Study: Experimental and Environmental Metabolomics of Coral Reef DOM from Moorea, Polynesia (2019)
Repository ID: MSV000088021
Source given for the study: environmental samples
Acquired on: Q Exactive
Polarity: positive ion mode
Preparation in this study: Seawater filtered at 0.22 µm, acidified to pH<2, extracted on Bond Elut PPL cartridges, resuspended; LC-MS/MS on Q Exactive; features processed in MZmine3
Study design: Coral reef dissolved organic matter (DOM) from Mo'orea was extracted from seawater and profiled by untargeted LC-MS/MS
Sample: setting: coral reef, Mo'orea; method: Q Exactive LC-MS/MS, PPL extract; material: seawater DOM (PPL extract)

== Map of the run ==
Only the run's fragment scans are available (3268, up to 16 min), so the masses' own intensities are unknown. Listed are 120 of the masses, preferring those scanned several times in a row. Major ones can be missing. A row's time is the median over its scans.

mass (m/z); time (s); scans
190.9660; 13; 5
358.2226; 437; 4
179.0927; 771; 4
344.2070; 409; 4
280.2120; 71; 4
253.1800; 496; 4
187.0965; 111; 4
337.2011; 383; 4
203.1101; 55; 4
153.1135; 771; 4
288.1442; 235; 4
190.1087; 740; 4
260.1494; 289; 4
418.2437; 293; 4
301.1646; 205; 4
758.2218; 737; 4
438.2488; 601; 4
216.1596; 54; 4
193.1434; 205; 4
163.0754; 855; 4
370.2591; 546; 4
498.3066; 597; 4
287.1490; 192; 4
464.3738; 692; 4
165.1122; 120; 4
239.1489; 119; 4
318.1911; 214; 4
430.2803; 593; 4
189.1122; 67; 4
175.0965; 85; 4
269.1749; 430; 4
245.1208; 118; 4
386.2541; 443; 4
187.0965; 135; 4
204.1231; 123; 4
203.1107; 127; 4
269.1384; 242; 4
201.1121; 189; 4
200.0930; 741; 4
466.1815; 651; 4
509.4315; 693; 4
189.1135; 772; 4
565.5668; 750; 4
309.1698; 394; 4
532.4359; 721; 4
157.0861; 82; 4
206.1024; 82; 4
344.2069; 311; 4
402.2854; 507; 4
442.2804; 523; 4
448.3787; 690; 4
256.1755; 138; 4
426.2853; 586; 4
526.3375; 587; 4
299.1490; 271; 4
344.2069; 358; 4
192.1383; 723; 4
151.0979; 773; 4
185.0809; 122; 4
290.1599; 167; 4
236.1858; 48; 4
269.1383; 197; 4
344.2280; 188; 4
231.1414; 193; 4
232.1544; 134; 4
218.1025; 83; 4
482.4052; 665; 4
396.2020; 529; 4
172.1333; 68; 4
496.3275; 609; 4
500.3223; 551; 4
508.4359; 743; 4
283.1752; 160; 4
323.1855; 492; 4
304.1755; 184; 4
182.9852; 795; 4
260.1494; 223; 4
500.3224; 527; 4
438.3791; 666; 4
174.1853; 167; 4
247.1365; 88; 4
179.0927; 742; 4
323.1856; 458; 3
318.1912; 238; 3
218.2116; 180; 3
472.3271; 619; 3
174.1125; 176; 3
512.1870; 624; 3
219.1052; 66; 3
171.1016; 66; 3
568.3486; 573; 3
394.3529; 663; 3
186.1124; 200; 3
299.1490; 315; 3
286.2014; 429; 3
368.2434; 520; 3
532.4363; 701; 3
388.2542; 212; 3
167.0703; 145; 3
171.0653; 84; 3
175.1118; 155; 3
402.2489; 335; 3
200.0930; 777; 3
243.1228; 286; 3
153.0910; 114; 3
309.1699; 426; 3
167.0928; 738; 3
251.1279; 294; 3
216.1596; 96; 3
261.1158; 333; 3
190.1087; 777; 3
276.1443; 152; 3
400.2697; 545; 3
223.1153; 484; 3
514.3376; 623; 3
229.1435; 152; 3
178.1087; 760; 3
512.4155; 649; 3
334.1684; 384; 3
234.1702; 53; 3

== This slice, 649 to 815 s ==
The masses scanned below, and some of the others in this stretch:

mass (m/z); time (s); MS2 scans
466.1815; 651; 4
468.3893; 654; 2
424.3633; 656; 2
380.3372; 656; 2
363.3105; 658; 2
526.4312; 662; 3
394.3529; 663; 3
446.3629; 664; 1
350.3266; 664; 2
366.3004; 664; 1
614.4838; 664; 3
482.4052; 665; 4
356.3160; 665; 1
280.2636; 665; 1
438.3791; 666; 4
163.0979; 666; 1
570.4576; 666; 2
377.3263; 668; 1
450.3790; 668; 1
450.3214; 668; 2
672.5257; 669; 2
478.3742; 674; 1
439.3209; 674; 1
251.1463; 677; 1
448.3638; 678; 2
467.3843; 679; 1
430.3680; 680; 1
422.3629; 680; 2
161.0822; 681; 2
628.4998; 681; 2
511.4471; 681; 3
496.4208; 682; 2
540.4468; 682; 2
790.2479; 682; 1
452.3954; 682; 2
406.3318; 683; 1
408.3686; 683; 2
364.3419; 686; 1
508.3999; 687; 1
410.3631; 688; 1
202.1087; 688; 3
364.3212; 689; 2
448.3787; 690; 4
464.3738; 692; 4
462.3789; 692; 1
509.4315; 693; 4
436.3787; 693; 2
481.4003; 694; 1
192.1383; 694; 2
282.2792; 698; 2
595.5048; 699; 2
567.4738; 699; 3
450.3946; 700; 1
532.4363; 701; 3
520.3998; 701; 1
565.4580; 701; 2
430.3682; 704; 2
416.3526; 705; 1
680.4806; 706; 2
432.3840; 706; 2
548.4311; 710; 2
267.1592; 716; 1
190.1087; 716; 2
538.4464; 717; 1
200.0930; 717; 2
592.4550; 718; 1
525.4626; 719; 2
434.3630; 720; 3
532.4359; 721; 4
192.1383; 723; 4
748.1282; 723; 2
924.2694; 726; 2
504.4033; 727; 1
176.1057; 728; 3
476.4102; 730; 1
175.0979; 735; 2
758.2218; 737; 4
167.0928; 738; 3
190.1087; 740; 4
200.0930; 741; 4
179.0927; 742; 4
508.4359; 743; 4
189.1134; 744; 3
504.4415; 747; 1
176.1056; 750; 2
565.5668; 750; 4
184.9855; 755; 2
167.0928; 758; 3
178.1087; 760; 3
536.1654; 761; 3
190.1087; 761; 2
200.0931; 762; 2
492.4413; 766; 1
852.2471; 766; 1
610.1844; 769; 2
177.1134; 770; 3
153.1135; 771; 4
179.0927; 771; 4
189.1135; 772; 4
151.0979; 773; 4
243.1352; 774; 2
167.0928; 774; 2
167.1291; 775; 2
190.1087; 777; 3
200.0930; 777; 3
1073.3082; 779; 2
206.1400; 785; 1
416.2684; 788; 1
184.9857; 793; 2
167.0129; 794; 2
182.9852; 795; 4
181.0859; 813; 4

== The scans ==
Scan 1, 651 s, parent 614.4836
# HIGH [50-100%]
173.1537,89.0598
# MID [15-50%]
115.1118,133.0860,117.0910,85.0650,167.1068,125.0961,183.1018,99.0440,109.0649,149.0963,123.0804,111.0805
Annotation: Best ion formula, uncertain: C31H68NO10+. (p = 0.53).
Fragment ions:
  m/z 85.0650 C5H9O+
  m/z 89.0598 C4H9O2+
  m/z 99.0440 C5H7O2+
  m/z 109.0649 C7H9O+
  m/z 111.0805 C7H11O+
  m/z 115.1118 C7H15O+
  m/z 117.0910 C6H13O2+
  m/z 173.1537 C10H21O2+
  m/z 183.1018 C10H15O3+

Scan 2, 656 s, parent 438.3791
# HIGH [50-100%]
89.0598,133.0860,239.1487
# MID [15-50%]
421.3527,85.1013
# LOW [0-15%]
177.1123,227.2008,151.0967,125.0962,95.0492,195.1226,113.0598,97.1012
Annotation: C23H52NO6+; most likely C23H48O6 as [M+NH4]+. No structure assigned. (p = 0.96). Likely class: Organooxygen compounds.
Fragment ions:
  m/z 85.1013 C6H13+
  m/z 95.0492 C6H7O+
  m/z 97.1012 C7H13+
  m/z 113.0598 C6H9O2+
  m/z 151.0967 C6H15O4+
  m/z 195.1226 C8H19O5+
  m/z 227.2008 C14H27O2+
  m/z 239.1487 C10H23O6+
  m/z 421.3527 C23H49O6+ loss of NH3

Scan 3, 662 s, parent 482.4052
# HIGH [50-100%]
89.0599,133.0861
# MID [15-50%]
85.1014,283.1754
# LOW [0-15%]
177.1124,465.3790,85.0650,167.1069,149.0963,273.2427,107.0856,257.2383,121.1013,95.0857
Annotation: C25H56NO7+; most likely C25H52O7 as [M+NH4]+. No structure assigned. (p = 0.94).
Fragment ions:
  m/z 85.0650 C5H9O+
  m/z 85.1014 C6H13+
  m/z 95.0857 C7H11+
  m/z 107.0856 C8H11+
  m/z 283.1754 C12H27O7+
  m/z 465.3790 C25H53O7+ loss of NH3

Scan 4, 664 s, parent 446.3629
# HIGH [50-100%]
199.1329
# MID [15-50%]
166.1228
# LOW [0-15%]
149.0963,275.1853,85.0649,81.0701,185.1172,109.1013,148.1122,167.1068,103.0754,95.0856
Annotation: C28H48NO3+; most likely C28H47NO3 as [M+H]+. No structure assigned. (p = 0.78).
Fragment ions:
  m/z 81.0701 C6H9+
  m/z 85.0649 C5H9O+
  m/z 95.0856 C7H11+
  m/z 103.0754 C5H11O2+
  m/z 109.1013 C8H13+
  m/z 148.1122 C10H14N+
  m/z 166.1228 C10H16NO+
  m/z 185.1172 C10H17O3+
  m/z 199.1329 C11H19O3+

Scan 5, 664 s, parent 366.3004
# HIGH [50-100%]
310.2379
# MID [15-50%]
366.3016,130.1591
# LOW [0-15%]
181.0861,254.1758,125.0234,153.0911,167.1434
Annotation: C22H40NO3+; most likely C22H39NO3 as [M+H]+. No structure assigned. (p = 0.89).
Fragment ions:
  m/z 125.0234 C6H5O3+
  m/z 130.1591 C8H20N+
  m/z 167.1434 C11H19O+
  m/z 181.0861 C10H13O3+
  m/z 254.1758 C14H24NO3+
  m/z 310.2379 C18H32NO3+ loss of C4H8
  m/z 366.3016 C22H40NO3+ precursor

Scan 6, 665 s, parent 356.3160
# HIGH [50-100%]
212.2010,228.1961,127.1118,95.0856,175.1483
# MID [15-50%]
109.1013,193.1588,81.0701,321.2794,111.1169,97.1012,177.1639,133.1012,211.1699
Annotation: Composition C21H42NO3+; not identified further. (p = 0.94).
Fragment ions:
  m/z 81.0701 C6H9+
  m/z 95.0856 C7H11+
  m/z 97.1012 C7H13+
  m/z 109.1013 C8H13+
  m/z 111.1169 C8H15+
  m/z 127.1118 C8H15O+
  m/z 175.1483 C13H19+
  m/z 177.1639 C13H21+
  m/z 193.1588 C13H21O+
  m/z 211.1699 C13H23O2+
  m/z 212.2010 C13H26NO+
  m/z 228.1961 C13H26NO2+
  m/z 321.2794 C21H37O2+ loss of H2O + NH3

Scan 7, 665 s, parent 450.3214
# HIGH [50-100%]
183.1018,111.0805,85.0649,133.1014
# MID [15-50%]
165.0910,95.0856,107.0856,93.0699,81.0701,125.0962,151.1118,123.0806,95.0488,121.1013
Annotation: Composition C26H44NO5+; not identified further. (p = 1.00).
Fragment ions:
  m/z 81.0701 C6H9+
  m/z 85.0649 C5H9O+
  m/z 93.0699 C7H9+
  m/z 95.0488 C6H7O+
  m/z 95.0856 C7H11+
  m/z 107.0856 C8H11+
  m/z 111.0805 C7H11O+
  m/z 151.1118 C10H15O+
  m/z 183.1018 C10H15O3+

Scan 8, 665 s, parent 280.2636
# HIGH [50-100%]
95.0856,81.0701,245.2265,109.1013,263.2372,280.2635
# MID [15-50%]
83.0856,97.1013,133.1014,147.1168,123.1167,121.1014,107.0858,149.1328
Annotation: Composition C18H34NO+; not identified further. (p = 0.99). Likely class: Fatty Acyls.
Fragment ions:
  m/z 81.0701 C6H9+
  m/z 83.0856 C6H11+
  m/z 95.0856 C7H11+
  m/z 97.1013 C7H13+
  m/z 107.0858 C8H11+
  m/z 109.1013 C8H13+
  m/z 123.1167 C9H15+
  m/z 147.1168 C11H15+
  m/z 149.1328 C11H17+
  m/z 245.2265 C18H29+ loss of H2O + NH3
  m/z 263.2372 C18H31O+ loss of NH3
  m/z 280.2635 C18H34NO+ precursor

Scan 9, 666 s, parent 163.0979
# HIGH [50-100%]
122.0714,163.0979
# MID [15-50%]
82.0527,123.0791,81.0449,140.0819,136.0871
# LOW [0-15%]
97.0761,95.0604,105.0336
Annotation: Composition C8H11N4+; not identified further. (p = 1.00).
Fragment ions:
  m/z 81.0449 C4H5N2+ loss of C4H6N2
  m/z 95.0604 C5H7N2+ loss of C3H4N2
  m/z 97.0761 C5H9N2+ loss of C3H2N2
  m/z 122.0714 C6H8N3+ loss of C2H3N
  m/z 136.0871 C7H10N3+ loss of HCN
  m/z 163.0979 C8H11N4+ precursor

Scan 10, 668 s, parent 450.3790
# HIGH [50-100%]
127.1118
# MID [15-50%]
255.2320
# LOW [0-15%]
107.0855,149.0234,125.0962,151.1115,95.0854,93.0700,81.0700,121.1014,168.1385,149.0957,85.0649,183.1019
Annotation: Composition C24H52NO6+; not identified further. Another ion of the same compound would help confirm this. (p = 0.96).
Fragment ions:
  m/z 81.0700 C6H9+
  m/z 85.0649 C5H9O+
  m/z 93.0700 C7H9+
  m/z 95.0854 C7H11+
  m/z 107.0855 C8H11+
  m/z 127.1118 C8H15O+
  m/z 151.1115 C10H15O+
  m/z 168.1385 C10H18NO+
  m/z 183.1019 C10H15O3+

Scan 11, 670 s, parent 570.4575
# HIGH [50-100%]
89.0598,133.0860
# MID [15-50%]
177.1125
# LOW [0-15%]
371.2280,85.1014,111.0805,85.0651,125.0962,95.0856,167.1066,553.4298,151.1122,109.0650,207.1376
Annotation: C29H64NO9+; most likely C29H60O9 as [M+NH4]+. No structure assigned. (p = 0.93). Likely class: Organooxygen compounds.
Fragment ions:
  m/z 85.0651 C5H9O+
  m/z 85.1014 C6H13+
  m/z 89.0598 C4H9O2+
  m/z 95.0856 C7H11+
  m/z 109.0650 C7H9O+
  m/z 111.0805 C7H11O+
  m/z 151.1122 C10H15O+
  m/z 177.1125 C8H17O4+
  m/z 207.1376 C13H19O2+
  m/z 371.2280 C16H35O9+
  m/z 553.4298 C29H61O9+ loss of NH3

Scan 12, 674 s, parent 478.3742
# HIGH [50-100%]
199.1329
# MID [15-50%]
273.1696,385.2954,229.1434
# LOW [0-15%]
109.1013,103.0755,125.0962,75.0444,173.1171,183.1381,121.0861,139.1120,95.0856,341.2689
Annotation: C25H52NO7+; most likely C25H48O7 as [M+NH4]+. No structure assigned. (p = 0.91).
Fragment ions:
  m/z 75.0444 C3H7O2+
  m/z 95.0856 C7H11+
  m/z 103.0755 C5H11O2+
  m/z 109.1013 C8H13+
  m/z 139.1120 C9H15O+
  m/z 173.1171 C9H17O3+
  m/z 183.1381 C11H19O2+
  m/z 199.1329 C11H19O3+
  m/z 229.1434 C12H21O4+
  m/z 385.2954 C22H41O5+

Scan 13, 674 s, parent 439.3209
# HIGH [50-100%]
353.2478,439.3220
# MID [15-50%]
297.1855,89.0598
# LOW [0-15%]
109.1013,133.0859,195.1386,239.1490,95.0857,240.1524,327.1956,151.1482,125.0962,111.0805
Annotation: Best ion formula, uncertain: C29H43O3+. (p = 0.65).
Fragment ions:
  m/z 95.0857 C7H11+
  m/z 109.1013 C8H13+
  m/z 111.0805 C7H11O+
  m/z 151.1482 C11H19+
  m/z 195.1386 C12H19O2+
  m/z 297.1855 C20H25O2+
  m/z 327.1956 C21H27O3+
  m/z 353.2478 C24H33O2+ loss of C5H10O
  m/z 439.3220 C29H43O3+ precursor

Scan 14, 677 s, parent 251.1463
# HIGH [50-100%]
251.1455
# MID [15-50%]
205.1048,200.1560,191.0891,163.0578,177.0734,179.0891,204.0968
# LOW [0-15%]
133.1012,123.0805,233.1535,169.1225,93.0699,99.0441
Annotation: Best ion formula, uncertain: C15H23OS+. (p = 0.76).
Fragment ions:
  m/z 93.0699 C7H9+
  m/z 163.0578 C10H11S+ loss of C5H12O
  m/z 177.0734 C11H13S+ loss of C4H10O
  m/z 179.0891 C11H15S+ loss of C4H8O
  m/z 191.0891 C12H15S+ loss of C3H8O
  m/z 200.1560 C15H20+•
  m/z 204.0968 C13H16S+•
  m/z 205.1048 C13H17S+ loss of C2H6O
  m/z 251.1455 C15H23OS+ precursor

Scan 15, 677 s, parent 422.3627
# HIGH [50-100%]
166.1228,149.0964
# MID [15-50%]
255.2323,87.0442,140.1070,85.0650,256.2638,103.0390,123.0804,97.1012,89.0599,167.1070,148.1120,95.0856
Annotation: C26H48NO3+; most likely C26H47NO3 as [M+H]+. No structure assigned. (p = 0.80).
Fragment ions:
  m/z 85.0650 C5H9O+
  m/z 87.0442 C4H7O2+
  m/z 95.0856 C7H11+
  m/z 97.1012 C7H13+
  m/z 103.0390 C4H7O3+
  m/z 140.1070 C8H14NO+
  m/z 148.1120 C10H14N+
  m/z 166.1228 C10H16NO+
  m/z 255.2323 C16H31O2+
  m/z 256.2638 C16H34NO+

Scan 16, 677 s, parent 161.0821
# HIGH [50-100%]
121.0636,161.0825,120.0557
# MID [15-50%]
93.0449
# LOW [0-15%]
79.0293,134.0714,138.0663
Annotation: Composition C8H9N4+; not identified further. (p = 1.00).
Fragment ions:
  m/z 79.0293 C4H3N2+ loss of C4H6N2
  m/z 93.0449 C5H5N2+ loss of C3H4N2
  m/z 120.0557 C6H6N3+ loss of C2H3N
  m/z 134.0714 C7H8N3+ loss of HCN
  m/z 161.0825 C8H9N4+ precursor

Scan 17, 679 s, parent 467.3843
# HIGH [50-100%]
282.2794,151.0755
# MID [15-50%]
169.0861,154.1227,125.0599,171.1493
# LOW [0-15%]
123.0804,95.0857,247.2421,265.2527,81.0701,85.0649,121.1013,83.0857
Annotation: Best ion formula, uncertain: C27H51N2O4+. (p = 0.54).
Fragment ions:
  m/z 81.0701 C6H9+
  m/z 83.0857 C6H11+
  m/z 85.0649 C5H9O+
  m/z 95.0857 C7H11+
  m/z 151.0755 C9H11O2+
  m/z 154.1227 C9H16NO+
  m/z 169.0861 C9H13O3+
  m/z 171.1493 C9H19N2O+
  m/z 247.2421 C18H31+
  m/z 265.2527 C18H33O+
  m/z 282.2794 C18H36NO+

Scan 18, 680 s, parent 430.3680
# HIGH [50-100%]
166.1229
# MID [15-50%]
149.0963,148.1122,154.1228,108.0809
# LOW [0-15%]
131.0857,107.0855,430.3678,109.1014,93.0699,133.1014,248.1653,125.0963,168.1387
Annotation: Composition C28H48NO2+; not identified further. (p = 0.98).
Fragment ions:
  m/z 93.0699 C7H9+
  m/z 107.0855 C8H11+
  m/z 108.0809 C7H10N+
  m/z 109.1014 C8H13+
  m/z 131.0857 C10H11+
  m/z 148.1122 C10H14N+
  m/z 154.1228 C9H16NO+
  m/z 166.1229 C10H16NO+
  m/z 168.1387 C10H18NO+
  m/z 248.1653 C15H22NO2+
  m/z 430.3678 C28H48NO2+ precursor

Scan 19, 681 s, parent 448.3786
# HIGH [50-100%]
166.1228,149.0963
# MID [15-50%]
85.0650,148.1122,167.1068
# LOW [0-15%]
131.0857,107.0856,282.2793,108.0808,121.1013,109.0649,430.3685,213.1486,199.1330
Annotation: Composition C28H50NO3+; not identified further. (p = 0.99).
Fragment ions:
  m/z 85.0650 C5H9O+
  m/z 107.0856 C8H11+
  m/z 108.0808 C7H10N+
  m/z 109.0649 C7H9O+
  m/z 131.0857 C10H11+
  m/z 148.1122 C10H14N+
  m/z 166.1228 C10H16NO+
  m/z 199.1330 C11H19O3+
  m/z 213.1486 C12H21O3+
  m/z 282.2793 C18H36NO+
  m/z 430.3685 C28H48NO2+ loss of H2O

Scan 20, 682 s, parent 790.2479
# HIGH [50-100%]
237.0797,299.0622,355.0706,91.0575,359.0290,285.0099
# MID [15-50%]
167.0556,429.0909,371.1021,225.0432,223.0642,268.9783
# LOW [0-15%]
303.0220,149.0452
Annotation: Likely siloxane background ion. (p = 0.95)

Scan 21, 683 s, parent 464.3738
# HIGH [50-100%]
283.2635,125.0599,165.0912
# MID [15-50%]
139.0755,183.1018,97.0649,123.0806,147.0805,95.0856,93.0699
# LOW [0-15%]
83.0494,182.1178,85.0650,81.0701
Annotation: Best ion formula, uncertain: C28H50NO4+. (p = 0.67).
Fragment ions:
  m/z 81.0701 C6H9+
  m/z 83.0494 C5H7O+
  m/z 85.0650 C5H9O+
  m/z 93.0699 C7H9+
  m/z 95.0856 C7H11+
  m/z 97.0649 C6H9O+
  m/z 139.0755 C8H11O2+
  m/z 147.0805 C10H11O+
  m/z 182.1178 C10H16NO2+
  m/z 183.1018 C10H15O3+
  m/z 283.2635 C18H35O2+

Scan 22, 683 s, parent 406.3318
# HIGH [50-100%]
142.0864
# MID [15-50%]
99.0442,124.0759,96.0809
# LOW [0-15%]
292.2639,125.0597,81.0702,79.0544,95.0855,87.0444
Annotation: Composition C25H44NO3+; not identified further. (p = 0.98).
Fragment ions:
  m/z 79.0544 C6H7+
  m/z 81.0702 C6H9+
  m/z 87.0444 C4H7O2+
  m/z 95.0855 C7H11+
  m/z 96.0809 C6H10N+
  m/z 99.0442 C5H7O2+
  m/z 124.0759 C7H10NO+
  m/z 142.0864 C7H12NO2+
  m/z 292.2639 C19H34NO+

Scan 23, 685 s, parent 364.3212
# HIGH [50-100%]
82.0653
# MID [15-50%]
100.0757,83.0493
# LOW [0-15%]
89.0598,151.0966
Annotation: Composition C23H42NO2+; not identified further. (p = 0.99).
Fragment ions:
  m/z 82.0653 C5H8N+
  m/z 83.0493 C5H7O+
  m/z 100.0757 C5H10NO+

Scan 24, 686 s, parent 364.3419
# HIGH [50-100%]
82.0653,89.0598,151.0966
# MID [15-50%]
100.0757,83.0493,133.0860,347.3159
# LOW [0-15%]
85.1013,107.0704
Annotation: Composition C20H46NO4+; not identified further. (p = 0.98).
Fragment ions:
  m/z 83.0493 C5H7O+
  m/z 85.1013 C6H13+
  m/z 107.0704 C4H11O3+
  m/z 151.0966 C6H15O4+
  m/z 347.3159 C20H43O4+ loss of NH3

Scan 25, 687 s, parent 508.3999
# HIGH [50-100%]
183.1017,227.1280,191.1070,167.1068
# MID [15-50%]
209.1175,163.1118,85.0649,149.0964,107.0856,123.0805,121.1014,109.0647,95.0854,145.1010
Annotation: Composition C30H54NO5+; not identified further. (p = 0.99).
Fragment ions:
  m/z 85.0649 C5H9O+
  m/z 95.0854 C7H11+
  m/z 107.0856 C8H11+
  m/z 109.0647 C7H9O+
  m/z 145.1010 C11H13+
  m/z 163.1118 C11H15O+
  m/z 183.1017 C10H15O3+
  m/z 191.1070 C12H15O2+
  m/z 209.1175 C12H17O3+
  m/z 227.1280 C12H19O4+

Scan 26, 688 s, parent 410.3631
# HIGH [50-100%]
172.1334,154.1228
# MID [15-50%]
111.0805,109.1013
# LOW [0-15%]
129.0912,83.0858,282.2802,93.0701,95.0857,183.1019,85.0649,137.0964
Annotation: C25H48NO3+; most likely C25H47NO3 as [M+H]+. No structure assigned. (p = 0.90).
Fragment ions:
  m/z 83.0858 C6H11+
  m/z 85.0649 C5H9O+
  m/z 93.0701 C7H9+
  m/z 95.0857 C7H11+
  m/z 109.1013 C8H13+
  m/z 111.0805 C7H11O+
  m/z 129.0912 C7H13O2+
  m/z 154.1228 C9H16NO+
  m/z 172.1334 C9H18NO2+
  m/z 183.1019 C10H15O3+
  m/z 282.2802 C18H36NO+
Chance of each structure for C25H47NO3 [M+H]+:
  CCCCCCCCCCCCCCCC(=O)NCC1(CC(=O)O)CCCCC1 (in silico): 15%
  2-(hexadecanoylamino)-6-methyl-5-methylideneheptanoic acid, C=C(CCC(NC(=O)CCCCCCCCCCCCCCC)C(=O)O)C(C)C: 5%
  something else: 80%

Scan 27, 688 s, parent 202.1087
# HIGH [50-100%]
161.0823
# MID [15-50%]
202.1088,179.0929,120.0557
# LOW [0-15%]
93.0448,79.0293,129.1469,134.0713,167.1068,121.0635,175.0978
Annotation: Composition C10H12N5+; not identified further. (p = 1.00).
Fragment ions:
  m/z 79.0293 C4H3N2+
  m/z 93.0448 C5H5N2+
  m/z 120.0557 C6H6N3+ loss of C4H6N2
  m/z 134.0713 C7H8N3+ loss of C3H4N2
  m/z 161.0823 C8H9N4+ loss of C2H3N
  m/z 175.0978 C9H11N4+ loss of HCN
  m/z 202.1088 C10H12N5+ precursor

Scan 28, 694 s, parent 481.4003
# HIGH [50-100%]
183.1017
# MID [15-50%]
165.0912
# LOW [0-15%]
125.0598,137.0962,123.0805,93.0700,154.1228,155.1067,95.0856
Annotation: Best ion formula, uncertain: C28H53N2O4+. Another ion of the same compound would help confirm this. (p = 0.89).
Fragment ions:
  m/z 93.0700 C7H9+
  m/z 95.0856 C7H11+
  m/z 154.1228 C9H16NO+
  m/z 155.1067 C9H15O2+
  m/z 183.1017 C10H15O3+

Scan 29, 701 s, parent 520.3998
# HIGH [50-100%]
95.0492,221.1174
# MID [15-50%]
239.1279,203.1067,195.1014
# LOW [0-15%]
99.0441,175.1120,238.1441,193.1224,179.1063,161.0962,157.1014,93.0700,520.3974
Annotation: Best ion formula, uncertain: C31H54NO5+. (p = 0.84).
Fragment ions:
  m/z 93.0700 C7H9+
  m/z 95.0492 C6H7O+
  m/z 99.0441 C5H7O2+
  m/z 157.1014 C12H13+
  m/z 161.0962 C11H13O+
  m/z 175.1120 C12H15O+
  m/z 179.1063 C11H15O2+
  m/z 193.1224 C12H17O2+
  m/z 195.1014 C11H15O3+
  m/z 203.1067 C13H15O2+
  m/z 221.1174 C13H17O3+
  m/z 238.1441 C13H20NO3+
  m/z 239.1279 C13H19O4+
  m/z 520.3974 C31H54NO5+ precursor

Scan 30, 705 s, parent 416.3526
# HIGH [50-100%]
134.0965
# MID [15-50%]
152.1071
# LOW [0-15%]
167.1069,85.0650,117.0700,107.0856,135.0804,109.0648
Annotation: Best ion formula, uncertain: C27H46NO2+. May be an in-source fragment. (p = 0.73).
Fragment ions:
  m/z 85.0650 C5H9O+
  m/z 107.0856 C8H11+
  m/z 109.0648 C7H9O+
  m/z 117.0700 C9H9+
  m/z 134.0965 C9H12N+
  m/z 152.1071 C9H14NO+

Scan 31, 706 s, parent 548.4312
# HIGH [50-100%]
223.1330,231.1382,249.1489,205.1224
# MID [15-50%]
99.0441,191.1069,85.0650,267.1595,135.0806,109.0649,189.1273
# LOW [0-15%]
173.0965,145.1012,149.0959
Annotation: Composition C33H58NO5+; not identified further. (p = 0.97).
Fragment ions:
  m/z 85.0650 C5H9O+
  m/z 99.0441 C5H7O2+
  m/z 109.0649 C7H9O+
  m/z 145.1012 C11H13+
  m/z 173.0965 C12H13O+
  m/z 189.1273 C13H17O+
  m/z 191.1069 C12H15O2+
  m/z 205.1224 C13H17O2+
  m/z 223.1330 C13H19O3+
  m/z 231.1382 C15H19O2+
  m/z 249.1489 C15H21O3+
  m/z 267.1595 C15H23O4+

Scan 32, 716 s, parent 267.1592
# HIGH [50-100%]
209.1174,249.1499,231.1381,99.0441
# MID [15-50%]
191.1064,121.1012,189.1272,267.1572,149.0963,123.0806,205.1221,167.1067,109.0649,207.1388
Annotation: C15H23O4+; most likely C15H22O4 as [M+H]+. No structure assigned. (p = 0.79).
Fragment ions:
  m/z 99.0441 C5H7O2+
  m/z 109.0649 C7H9O+
  m/z 189.1272 C13H17O+ loss of C2H6O3
  m/z 191.1064 C12H15O2+ loss of C3H8O2
  m/z 205.1221 C13H17O2+ loss of C2H6O2
  m/z 207.1388 C13H19O2+ loss of C2H4O2
  m/z 209.1174 C12H17O3+ loss of C3H6O
  m/z 231.1381 C15H19O2+ loss of 2 H2O
  m/z 267.1572 C15H23O4+ precursor

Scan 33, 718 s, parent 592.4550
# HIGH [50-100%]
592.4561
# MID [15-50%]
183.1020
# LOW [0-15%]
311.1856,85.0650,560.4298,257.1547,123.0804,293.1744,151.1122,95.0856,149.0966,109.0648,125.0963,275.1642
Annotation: Best ion formula, uncertain: C33H63NNaO6+. Another ion of the same compound would help confirm this. (p = 0.81).
Fragment ions:
  m/z 85.0650 C5H9O+
  m/z 95.0856 C7H11+
  m/z 109.0648 C7H9O+
  m/z 151.1122 C10H15O+
  m/z 183.1020 C10H15O3+
  m/z 257.1547 C17H21O2+
  m/z 275.1642 C17H23O3+
  m/z 293.1744 C17H25O4+
  m/z 311.1856 C17H27O5+
  m/z 560.4298 C32H59NNaO5+ loss of CH4O
  m/z 592.4561 C33H63NNaO6+ precursor

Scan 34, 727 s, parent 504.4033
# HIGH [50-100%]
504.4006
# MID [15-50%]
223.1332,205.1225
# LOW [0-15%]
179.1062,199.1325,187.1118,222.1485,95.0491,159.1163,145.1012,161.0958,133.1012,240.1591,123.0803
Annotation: Best ion formula, uncertain: C29H55NNaO4+. Another ion of the same compound would help confirm this. (p = 0.72).
Fragment ions:
  m/z 95.0491 C6H7O+
  m/z 145.1012 C11H13+
  m/z 159.1163 C12H15+
  m/z 161.0958 C11H13O+
  m/z 179.1062 C11H15O2+
  m/z 187.1118 C13H15O+
  m/z 199.1325 C11H19O3+
  m/z 205.1225 C13H17O2+
  m/z 222.1485 C13H20NO2+
  m/z 223.1332 C13H19O3+
  m/z 240.1591 C13H22NO3+
  m/z 504.4006 C29H55NNaO4+ precursor

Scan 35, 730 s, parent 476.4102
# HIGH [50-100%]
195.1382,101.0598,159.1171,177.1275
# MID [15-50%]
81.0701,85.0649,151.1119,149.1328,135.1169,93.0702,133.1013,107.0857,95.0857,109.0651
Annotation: Best ion formula, uncertain: C30H54NO3+. (p = 0.88).
Fragment ions:
  m/z 81.0701 C6H9+
  m/z 85.0649 C5H9O+
  m/z 93.0702 C7H9+
  m/z 95.0857 C7H11+
  m/z 101.0598 C5H9O2+
  m/z 107.0857 C8H11+
  m/z 109.0651 C7H9O+
  m/z 135.1169 C10H15+
  m/z 149.1328 C11H17+
  m/z 151.1119 C10H15O+
  m/z 159.1171 C12H15+
  m/z 177.1275 C12H17O+
  m/z 195.1382 C12H19O2+

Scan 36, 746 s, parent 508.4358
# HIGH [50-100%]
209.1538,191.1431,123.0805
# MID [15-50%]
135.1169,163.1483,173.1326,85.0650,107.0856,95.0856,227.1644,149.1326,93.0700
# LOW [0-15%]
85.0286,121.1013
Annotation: Composition C31H58NO4+; not identified further. (p = 1.00).
Fragment ions:
  m/z 85.0286 C4H5O2+
  m/z 85.0650 C5H9O+
  m/z 93.0700 C7H9+
  m/z 95.0856 C7H11+
  m/z 107.0856 C8H11+
  m/z 135.1169 C10H15+
  m/z 149.1326 C11H17+
  m/z 163.1483 C12H19+
  m/z 173.1326 C13H17+
  m/z 191.1431 C13H19O+
  m/z 209.1538 C13H21O2+
  m/z 227.1644 C13H23O3+

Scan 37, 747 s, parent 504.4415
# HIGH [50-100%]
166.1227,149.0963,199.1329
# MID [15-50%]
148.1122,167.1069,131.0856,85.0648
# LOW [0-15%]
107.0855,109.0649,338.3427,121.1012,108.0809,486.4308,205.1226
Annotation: Composition C32H58NO3+; not identified further. (p = 0.98).
Fragment ions:
  m/z 85.0648 C5H9O+
  m/z 107.0855 C8H11+
  m/z 108.0809 C7H10N+
  m/z 109.0649 C7H9O+
  m/z 131.0856 C10H11+
  m/z 148.1122 C10H14N+
  m/z 166.1227 C10H16NO+
  m/z 199.1329 C11H19O3+
  m/z 205.1226 C13H17O2+
  m/z 338.3427 C22H44NO+
  m/z 486.4308 C32H56NO2+ loss of H2O

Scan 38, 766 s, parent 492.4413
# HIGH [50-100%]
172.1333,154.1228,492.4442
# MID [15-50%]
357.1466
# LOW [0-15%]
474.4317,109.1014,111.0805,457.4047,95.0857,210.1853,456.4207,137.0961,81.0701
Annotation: Best ion formula, uncertain: C31H58NO3+. (p = 0.87).
Fragment ions:
  m/z 81.0701 C6H9+
  m/z 95.0857 C7H11+
  m/z 109.1014 C8H13+
  m/z 111.0805 C7H11O+
  m/z 154.1228 C9H16NO+
  m/z 172.1333 C9H18NO2+
  m/z 210.1853 C13H24NO+
  m/z 456.4207 C31H54NO+ loss of 2 H2O
  m/z 457.4047 C31H53O2+ loss of H2O + NH3
  m/z 474.4317 C31H56NO2+ loss of H2O
  m/z 492.4442 C31H58NO3+ precursor

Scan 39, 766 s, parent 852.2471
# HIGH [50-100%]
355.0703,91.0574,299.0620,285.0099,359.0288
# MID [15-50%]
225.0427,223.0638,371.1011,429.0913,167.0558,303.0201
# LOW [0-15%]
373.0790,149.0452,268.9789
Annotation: Likely siloxane background ion. (p = 0.95)

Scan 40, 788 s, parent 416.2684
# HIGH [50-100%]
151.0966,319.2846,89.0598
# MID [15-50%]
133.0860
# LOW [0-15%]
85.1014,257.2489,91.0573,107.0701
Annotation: [M+NH4]+ of C18H38O7S; a weak lead is 2-[2-(2-dodecoxyethoxy)ethoxy]ethyl hydrogen sulfate, CCCCCCCCCCCCOCCOCCOCCOS(=O)(=O)O or something close to it. (p = 0.52). Likely class: Organic sulfuric acids and derivatives.
Fragment ions:
  m/z 85.1014 C6H13+
  m/z 89.0598 C4H9O2+
  m/z 91.0573 C4H11S+
  m/z 107.0701 C4H11O3+
  m/z 151.0966 C6H15O4+
  m/z 319.2846 C18H39O4+ loss of H3NO3S
Chance of each structure for C18H38O7S [M+NH4]+:
  2-[2-(2-dodecoxyethoxy)ethoxy]ethyl hydrogen sulfate, CCCCCCCCCCCCOCCOCCOCCOS(=O)(=O)O: 40%
  something else: 60%

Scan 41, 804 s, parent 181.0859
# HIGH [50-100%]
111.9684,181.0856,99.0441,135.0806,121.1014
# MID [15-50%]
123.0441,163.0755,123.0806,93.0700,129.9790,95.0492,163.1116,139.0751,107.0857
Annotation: Composition C10H13O3+; not identified further. (p = 1.00).
Fragment ions:
  m/z 93.0700 C7H9+ loss of C3H4O3
  m/z 95.0492 C6H7O+ loss of C4H6O2
  m/z 99.0441 C5H7O2+ loss of C5H6O
  m/z 107.0857 C8H11+ loss of C2H2O3
  m/z 123.0441 C7H7O2+ loss of C3H6O
  m/z 139.0751 C8H11O2+ loss of C2H2O
  m/z 163.0755 C10H11O2+ loss of H2O
  m/z 181.0856 C10H13O3+ precursor

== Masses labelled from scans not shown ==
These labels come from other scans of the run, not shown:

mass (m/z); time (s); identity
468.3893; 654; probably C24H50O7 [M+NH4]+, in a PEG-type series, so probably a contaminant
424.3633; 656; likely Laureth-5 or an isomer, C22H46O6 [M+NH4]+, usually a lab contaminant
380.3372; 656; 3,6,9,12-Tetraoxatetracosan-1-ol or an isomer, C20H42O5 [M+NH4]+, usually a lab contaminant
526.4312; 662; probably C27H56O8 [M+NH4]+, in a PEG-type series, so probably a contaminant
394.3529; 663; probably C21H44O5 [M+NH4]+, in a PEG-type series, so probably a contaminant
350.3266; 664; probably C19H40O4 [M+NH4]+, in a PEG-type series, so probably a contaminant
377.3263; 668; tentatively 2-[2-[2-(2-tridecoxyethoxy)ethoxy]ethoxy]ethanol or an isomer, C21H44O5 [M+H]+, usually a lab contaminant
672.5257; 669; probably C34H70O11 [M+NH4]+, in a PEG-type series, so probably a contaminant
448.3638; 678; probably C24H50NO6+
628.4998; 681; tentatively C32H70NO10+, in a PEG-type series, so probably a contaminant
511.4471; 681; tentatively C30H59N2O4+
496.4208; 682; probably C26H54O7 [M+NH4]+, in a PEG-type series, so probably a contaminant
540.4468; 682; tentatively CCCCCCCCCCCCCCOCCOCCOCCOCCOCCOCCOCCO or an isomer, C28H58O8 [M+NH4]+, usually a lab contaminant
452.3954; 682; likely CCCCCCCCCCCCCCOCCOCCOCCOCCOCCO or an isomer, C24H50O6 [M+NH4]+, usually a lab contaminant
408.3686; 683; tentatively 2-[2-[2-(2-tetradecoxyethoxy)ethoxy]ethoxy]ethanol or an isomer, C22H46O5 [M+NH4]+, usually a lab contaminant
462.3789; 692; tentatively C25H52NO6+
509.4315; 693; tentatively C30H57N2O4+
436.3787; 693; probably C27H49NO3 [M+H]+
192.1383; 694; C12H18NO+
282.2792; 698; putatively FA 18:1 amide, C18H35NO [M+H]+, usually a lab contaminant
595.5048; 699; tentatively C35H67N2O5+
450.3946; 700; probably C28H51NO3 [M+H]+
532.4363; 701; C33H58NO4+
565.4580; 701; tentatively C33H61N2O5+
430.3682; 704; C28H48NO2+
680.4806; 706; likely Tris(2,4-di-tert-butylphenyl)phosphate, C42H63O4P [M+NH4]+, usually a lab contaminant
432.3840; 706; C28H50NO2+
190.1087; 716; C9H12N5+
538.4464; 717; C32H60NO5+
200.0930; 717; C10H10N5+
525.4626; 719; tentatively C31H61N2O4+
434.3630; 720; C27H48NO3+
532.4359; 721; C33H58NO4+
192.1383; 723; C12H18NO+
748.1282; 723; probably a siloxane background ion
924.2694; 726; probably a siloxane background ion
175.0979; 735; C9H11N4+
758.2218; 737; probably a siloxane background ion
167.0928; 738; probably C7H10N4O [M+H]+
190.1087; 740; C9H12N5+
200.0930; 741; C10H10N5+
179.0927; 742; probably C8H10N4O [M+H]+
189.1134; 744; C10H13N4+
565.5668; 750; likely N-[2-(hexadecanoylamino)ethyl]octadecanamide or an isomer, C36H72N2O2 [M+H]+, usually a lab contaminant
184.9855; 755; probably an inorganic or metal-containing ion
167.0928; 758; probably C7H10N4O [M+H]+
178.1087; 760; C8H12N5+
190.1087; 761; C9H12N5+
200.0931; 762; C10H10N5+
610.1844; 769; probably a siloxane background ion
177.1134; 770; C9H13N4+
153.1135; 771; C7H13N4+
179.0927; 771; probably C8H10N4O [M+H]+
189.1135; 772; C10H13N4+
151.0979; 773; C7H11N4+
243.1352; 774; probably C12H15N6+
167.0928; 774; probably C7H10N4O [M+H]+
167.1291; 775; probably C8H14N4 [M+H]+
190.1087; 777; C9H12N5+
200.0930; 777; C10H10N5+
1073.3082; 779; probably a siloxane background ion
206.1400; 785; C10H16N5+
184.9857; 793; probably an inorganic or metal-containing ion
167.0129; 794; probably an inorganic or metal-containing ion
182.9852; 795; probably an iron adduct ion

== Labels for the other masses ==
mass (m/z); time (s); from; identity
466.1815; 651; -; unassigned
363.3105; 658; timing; probably [M+H]+ of the molecule that gives 380.3372 (3,6,9,12-Tetraoxatetracosan-1-ol or an isomer), usually a lab contaminant
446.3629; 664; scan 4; probably C28H47NO3 [M+H]+
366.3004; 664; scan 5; probably C22H39NO3 [M+H]+
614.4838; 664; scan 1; tentatively C31H68NO10+
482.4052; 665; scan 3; probably C25H52O7 [M+NH4]+, in a PEG-type series, so probably a contaminant
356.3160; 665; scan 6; C21H42NO3+
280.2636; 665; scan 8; C18H34NO+
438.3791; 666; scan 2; probably C23H48O6 [M+NH4]+, in a PEG-type series, so probably a contaminant
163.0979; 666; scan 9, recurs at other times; C8H11N4+ (perhaps background, or a peak's tail)
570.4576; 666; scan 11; probably C29H60O9 [M+NH4]+, in a PEG-type series, so probably a contaminant
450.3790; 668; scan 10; probably C24H52NO6+
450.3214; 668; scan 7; C26H44NO5+
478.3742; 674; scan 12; probably C25H48O7 [M+NH4]+
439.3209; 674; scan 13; tentatively C29H43O3+
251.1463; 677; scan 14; tentatively C15H23OS+
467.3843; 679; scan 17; tentatively C27H51N2O4+
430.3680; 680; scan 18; C28H48NO2+
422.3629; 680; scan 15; probably C26H47NO3 [M+H]+
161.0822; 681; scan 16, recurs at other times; C8H9N4+ (perhaps background, or a peak's tail)
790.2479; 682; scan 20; probably a siloxane background ion
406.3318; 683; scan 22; C25H44NO3+
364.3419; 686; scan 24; C20H46NO4+, in a PEG-type series, so probably a contaminant
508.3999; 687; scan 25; C30H54NO5+
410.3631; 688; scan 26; probably C25H47NO3 [M+H]+
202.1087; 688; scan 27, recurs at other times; C10H12N5+ (perhaps background, or a peak's tail)
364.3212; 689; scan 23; C23H42NO2+
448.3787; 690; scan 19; C28H50NO3+
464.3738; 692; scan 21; tentatively C28H50NO4+
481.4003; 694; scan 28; tentatively C28H53N2O4+
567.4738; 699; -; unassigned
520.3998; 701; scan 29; tentatively C31H54NO5+
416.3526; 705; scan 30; tentatively C27H46NO2+
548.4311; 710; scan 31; C33H58NO5+
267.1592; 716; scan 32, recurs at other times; probably C15H22O4 [M+H]+ (perhaps background, or a peak's tail)
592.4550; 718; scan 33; tentatively C33H63NNaO6+
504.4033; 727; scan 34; tentatively C29H55NNaO4+
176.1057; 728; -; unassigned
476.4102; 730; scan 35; tentatively C30H54NO3+
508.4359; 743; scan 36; C31H58NO4+
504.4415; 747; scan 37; C32H58NO3+
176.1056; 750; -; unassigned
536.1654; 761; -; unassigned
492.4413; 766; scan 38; tentatively C31H58NO3+
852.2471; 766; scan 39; probably a siloxane background ion
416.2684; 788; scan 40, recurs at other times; tentatively 2-[2-(2-dodecoxyethoxy)ethoxy]ethyl hydrogen sulfate or an isomer, C18H38O7S [M+NH4]+, usually a lab contaminant (perhaps background, or a peak's tail)
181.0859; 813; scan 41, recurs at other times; C10H13O3+ (perhaps background, or a peak's tail)

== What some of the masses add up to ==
- At 656 s, 2 masses probably come from one molecule, 3,6,9,12-Tetraoxatetracosan-1-ol or an isomer (C20H42O5), usually a lab contaminant: 380.3372 [M+NH4]+ and 363.3105 [M+H]+.